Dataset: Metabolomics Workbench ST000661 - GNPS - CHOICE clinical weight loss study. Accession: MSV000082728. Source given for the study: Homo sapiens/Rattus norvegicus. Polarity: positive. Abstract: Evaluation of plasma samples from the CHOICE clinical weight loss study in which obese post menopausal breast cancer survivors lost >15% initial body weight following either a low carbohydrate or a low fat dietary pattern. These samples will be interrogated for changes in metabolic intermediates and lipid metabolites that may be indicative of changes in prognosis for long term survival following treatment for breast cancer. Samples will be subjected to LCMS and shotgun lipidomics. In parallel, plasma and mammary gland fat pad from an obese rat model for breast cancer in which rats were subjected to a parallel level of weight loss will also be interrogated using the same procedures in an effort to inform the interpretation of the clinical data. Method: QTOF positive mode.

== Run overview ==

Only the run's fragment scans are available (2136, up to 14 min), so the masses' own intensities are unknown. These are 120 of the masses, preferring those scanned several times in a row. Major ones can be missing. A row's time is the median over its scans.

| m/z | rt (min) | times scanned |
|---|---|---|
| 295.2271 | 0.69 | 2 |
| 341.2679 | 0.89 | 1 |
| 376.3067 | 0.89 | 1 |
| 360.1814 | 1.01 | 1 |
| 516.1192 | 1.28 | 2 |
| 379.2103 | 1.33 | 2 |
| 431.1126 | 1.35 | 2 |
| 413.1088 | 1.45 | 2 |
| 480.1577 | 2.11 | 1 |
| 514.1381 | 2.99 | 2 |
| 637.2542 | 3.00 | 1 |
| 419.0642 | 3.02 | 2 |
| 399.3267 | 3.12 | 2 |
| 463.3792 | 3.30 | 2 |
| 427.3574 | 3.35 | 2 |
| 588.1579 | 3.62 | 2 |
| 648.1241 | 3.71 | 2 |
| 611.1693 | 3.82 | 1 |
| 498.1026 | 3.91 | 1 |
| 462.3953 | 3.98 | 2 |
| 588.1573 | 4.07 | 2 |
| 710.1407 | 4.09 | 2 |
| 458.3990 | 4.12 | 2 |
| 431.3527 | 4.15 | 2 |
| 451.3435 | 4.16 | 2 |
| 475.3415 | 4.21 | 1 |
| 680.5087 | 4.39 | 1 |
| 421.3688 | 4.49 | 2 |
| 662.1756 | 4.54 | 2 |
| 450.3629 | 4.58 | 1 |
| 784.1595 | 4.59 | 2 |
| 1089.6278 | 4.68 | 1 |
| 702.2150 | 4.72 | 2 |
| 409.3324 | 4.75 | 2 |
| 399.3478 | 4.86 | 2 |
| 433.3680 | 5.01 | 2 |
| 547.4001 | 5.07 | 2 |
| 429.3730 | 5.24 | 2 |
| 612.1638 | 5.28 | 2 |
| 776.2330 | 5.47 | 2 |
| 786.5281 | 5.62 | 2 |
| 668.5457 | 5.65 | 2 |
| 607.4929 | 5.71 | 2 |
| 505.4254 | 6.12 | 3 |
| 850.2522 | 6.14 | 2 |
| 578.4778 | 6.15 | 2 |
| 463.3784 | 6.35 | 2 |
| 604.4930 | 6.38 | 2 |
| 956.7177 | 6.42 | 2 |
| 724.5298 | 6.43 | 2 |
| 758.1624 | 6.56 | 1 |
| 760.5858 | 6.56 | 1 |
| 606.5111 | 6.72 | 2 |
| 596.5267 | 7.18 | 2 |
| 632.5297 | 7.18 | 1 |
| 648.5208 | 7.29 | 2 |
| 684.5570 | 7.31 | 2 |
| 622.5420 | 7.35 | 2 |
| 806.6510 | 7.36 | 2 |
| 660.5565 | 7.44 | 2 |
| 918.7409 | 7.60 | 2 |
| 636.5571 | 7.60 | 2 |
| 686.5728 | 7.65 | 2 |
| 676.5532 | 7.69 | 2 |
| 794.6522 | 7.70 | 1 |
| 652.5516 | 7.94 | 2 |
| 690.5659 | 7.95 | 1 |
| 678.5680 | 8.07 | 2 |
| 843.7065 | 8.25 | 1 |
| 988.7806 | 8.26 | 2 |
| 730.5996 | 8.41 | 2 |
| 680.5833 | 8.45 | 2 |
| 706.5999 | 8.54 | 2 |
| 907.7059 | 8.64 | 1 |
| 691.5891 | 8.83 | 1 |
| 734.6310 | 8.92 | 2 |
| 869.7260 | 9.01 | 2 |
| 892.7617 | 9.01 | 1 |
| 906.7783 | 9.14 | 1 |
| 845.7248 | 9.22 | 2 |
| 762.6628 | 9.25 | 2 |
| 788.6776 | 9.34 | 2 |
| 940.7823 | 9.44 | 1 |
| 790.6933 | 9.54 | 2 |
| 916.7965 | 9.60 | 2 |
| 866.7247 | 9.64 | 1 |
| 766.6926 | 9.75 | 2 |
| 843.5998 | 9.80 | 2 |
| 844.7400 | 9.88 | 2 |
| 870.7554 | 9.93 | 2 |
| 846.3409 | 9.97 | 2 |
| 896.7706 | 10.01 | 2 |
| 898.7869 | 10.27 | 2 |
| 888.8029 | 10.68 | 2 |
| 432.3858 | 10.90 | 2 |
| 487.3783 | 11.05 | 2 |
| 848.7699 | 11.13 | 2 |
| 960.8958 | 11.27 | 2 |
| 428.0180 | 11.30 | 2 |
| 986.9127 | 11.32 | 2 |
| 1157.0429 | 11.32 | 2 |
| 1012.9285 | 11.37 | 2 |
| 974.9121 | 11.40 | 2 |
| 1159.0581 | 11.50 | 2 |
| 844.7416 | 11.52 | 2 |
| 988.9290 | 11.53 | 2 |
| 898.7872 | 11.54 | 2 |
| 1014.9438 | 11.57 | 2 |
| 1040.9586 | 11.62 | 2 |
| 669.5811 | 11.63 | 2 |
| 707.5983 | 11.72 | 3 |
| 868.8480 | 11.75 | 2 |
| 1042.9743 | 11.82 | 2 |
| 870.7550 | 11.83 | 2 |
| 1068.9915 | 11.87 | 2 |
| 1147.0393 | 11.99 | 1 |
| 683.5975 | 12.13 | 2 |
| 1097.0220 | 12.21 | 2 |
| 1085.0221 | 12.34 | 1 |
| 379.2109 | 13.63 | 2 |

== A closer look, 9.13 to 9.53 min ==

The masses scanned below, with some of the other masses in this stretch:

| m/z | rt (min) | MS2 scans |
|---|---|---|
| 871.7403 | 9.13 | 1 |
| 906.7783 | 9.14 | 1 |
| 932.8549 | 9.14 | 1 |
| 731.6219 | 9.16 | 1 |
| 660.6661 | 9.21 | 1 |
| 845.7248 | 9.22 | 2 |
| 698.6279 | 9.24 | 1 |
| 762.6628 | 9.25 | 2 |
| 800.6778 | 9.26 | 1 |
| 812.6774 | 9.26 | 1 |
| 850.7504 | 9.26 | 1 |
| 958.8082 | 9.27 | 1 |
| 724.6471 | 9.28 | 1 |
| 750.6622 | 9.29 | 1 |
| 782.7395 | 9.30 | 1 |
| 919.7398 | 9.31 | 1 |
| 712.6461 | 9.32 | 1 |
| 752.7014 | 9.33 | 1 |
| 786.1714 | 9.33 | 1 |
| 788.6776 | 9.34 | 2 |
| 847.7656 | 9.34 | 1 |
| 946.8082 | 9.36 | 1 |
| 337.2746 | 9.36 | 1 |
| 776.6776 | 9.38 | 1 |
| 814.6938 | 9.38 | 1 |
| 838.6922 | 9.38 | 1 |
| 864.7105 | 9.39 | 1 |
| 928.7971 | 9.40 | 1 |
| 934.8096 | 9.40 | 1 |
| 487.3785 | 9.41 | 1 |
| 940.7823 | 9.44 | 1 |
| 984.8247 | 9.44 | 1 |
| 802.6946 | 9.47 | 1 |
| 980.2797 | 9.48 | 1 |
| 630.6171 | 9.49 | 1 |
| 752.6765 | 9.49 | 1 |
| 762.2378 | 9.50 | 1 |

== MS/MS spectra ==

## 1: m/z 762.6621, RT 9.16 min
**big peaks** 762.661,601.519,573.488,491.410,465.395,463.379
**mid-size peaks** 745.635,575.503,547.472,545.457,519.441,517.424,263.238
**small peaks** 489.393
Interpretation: Peaks explained: 601.519 C39H69O4+, 573.488 C37H65O4+, 491.410 C31H55O4+, 465.395 C29H53O4+. [M+NH4]+ of TG 44:3, C47H84O6 (rule-based lipid annotation).

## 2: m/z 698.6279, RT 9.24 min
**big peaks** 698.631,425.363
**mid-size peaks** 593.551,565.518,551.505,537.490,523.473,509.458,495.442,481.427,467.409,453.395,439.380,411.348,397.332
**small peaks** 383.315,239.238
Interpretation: Level 3: TG 39:0 | C42H80O6 | [M+NH4]+.

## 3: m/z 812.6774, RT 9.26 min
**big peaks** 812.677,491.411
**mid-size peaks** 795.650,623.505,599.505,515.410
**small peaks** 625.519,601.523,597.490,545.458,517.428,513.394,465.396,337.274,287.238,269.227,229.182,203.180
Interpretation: Peaks explained: 795.650 C51H87O6+, 623.505 C41H67O4+, 599.505 C39H67O4+, 515.410 C33H55O4+, 491.411 C31H55O4+, 337.274 C21H37O3+. Level 3: TG 48:6 | C51H86O6 | [M+NH4]+.

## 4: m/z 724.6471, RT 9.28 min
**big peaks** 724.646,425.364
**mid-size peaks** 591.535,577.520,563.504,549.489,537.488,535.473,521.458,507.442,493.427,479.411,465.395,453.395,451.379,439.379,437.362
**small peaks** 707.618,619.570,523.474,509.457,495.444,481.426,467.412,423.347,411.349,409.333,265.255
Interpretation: triacylglycerol; TG 41:1; C44H82O6; [M+NH4]+.

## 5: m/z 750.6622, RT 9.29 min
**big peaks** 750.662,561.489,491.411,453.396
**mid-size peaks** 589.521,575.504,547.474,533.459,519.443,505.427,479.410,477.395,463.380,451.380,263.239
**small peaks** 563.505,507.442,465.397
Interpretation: Peaks explained: 575.504 C37H67O4+, 561.489 C36H65O4+, 491.411 C31H55O4+, 453.396 C28H53O4+. [M+NH4]+ of TG 43:2, C46H84O6 (rule-based lipid annotation).

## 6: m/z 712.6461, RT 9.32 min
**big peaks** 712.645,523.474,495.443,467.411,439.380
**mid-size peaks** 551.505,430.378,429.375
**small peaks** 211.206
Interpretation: [M+NH4]+ of TG 40:0, C43H82O6 (rule-based lipid annotation).

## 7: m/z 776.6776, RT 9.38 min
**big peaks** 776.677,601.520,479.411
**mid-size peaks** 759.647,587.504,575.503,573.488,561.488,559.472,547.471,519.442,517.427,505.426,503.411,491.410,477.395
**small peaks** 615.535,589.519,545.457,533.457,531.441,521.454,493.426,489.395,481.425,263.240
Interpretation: Assigned ions: 601.520 C39H69O4+, 479.411 C30H55O4+, 477.395 C30H53O4+. Lipid: TG 45:3 (C48H86O6, [M+NH4]+).

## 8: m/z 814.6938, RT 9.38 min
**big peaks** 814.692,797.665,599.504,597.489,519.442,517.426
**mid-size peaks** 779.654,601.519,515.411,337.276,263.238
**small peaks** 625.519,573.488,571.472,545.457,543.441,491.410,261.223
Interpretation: Fragment formulas: 599.504 C39H67O4+, 519.442 C33H59O4+, 517.426 C33H57O4+. Level 3: TG 48:5 | C51H88O6 | [M+NH4]+.

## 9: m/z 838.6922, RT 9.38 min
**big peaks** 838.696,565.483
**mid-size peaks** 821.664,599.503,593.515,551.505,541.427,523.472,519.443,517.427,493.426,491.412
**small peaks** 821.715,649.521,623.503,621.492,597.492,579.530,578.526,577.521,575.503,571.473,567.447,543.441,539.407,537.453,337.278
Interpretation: triacylglycerol; TG 50:7; C53H88O6; [M+NH4]+.

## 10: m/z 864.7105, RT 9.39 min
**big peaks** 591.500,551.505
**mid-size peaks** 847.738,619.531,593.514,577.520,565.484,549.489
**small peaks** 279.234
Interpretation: Best ion formula, uncertain: C55H94NO6+.

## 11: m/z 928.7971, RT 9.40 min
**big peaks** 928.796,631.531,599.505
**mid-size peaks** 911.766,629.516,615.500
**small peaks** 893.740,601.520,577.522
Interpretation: Peaks explained: 911.766 C58H103O7+, 631.531 C40H71O5+, 629.516 C40H69O5+. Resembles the [M+NH4]+ spectrum of TG 53:5 (m/z 884.7702); the precursor differs by +C2H4O. Likely C58H102O7, observed as [M+NH4]+. The formula is firmer than the structure.

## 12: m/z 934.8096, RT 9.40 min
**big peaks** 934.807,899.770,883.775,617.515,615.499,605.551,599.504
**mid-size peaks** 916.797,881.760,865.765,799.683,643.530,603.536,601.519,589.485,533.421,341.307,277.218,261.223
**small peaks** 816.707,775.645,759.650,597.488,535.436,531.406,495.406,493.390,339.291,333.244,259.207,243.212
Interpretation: Assigned product ions: 916.797 C57H106NO7+, 899.770 C57H103O7+, 881.760 C57H101O6+, 617.515 C39H69O5+, 605.551 C39H73O4+, 601.519 C39H69O4+. Ion formula C57H108NO8+; adduct and structure open. Estimated probability 0.95.

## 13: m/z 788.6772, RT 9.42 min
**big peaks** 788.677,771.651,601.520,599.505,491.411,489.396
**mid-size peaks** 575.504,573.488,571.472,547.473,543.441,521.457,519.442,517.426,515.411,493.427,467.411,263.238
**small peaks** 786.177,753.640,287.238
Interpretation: Fragment formulas: 599.505 C39H67O4+, 491.411 C31H55O4+. [M+NH4]+ of TG 46:4, C49H86O6 (rule-based lipid annotation). Only the total of carbons and double bonds is known.

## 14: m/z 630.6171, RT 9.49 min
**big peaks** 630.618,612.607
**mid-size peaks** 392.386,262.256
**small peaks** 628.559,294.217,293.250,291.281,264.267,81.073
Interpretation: Precursor loses H2O to 612.607. Likely formula C42H81NO3 ([M+H-H2O]+, ion C42H80NO2+). Estimated probability 0.78.

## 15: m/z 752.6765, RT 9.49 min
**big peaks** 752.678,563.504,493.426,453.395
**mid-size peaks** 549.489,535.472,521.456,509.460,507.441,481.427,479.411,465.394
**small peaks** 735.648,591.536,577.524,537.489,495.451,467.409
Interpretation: triacylglycerol; TG 43:1; C46H86O6; [M+NH4]+.

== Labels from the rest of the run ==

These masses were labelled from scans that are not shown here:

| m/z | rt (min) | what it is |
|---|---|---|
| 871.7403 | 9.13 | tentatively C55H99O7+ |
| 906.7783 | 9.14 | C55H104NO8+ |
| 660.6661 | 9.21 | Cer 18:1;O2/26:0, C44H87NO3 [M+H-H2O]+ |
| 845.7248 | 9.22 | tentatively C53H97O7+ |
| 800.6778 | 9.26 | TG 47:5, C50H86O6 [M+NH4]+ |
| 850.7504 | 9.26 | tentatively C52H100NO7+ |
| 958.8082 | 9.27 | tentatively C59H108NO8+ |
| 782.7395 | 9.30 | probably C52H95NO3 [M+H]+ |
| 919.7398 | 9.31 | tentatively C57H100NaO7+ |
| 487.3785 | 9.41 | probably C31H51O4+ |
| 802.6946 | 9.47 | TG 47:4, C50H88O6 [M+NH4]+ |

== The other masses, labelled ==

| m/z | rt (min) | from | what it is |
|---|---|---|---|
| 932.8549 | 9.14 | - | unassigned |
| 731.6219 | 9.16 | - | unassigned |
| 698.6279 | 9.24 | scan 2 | TG 39:0, C42H80O6 [M+NH4]+ |
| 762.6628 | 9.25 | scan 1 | TG 44:3, C47H84O6 [M+NH4]+ |
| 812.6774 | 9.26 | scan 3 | TG 48:6, C51H86O6 [M+NH4]+ |
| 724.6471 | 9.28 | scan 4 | TG 41:1, C44H82O6 [M+NH4]+ |
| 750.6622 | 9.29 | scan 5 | TG 43:2, C46H84O6 [M+NH4]+ |
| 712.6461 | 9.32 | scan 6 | TG 40:0, C43H82O6 [M+NH4]+ |
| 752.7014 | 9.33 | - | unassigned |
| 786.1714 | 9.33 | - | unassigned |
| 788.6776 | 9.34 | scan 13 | TG 46:4, C49H86O6 [M+NH4]+ |
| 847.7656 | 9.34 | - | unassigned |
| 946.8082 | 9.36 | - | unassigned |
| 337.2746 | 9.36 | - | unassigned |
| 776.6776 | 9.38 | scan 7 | TG 45:3, C48H86O6 [M+NH4]+ |
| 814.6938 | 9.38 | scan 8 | TG 48:5, C51H88O6 [M+NH4]+ |
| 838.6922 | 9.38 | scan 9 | TG 50:7, C53H88O6 [M+NH4]+ |
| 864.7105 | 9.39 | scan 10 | tentatively C55H94NO6+ |
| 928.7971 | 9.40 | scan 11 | probably C58H102O7 [M+NH4]+ |
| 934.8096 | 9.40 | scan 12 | C57H108NO8+ |
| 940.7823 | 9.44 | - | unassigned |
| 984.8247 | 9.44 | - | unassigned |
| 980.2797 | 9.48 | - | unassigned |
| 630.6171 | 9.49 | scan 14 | probably C42H81NO3 [M+H-H2O]+ |
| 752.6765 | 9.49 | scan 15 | TG 43:1, C46H86O6 [M+NH4]+ |
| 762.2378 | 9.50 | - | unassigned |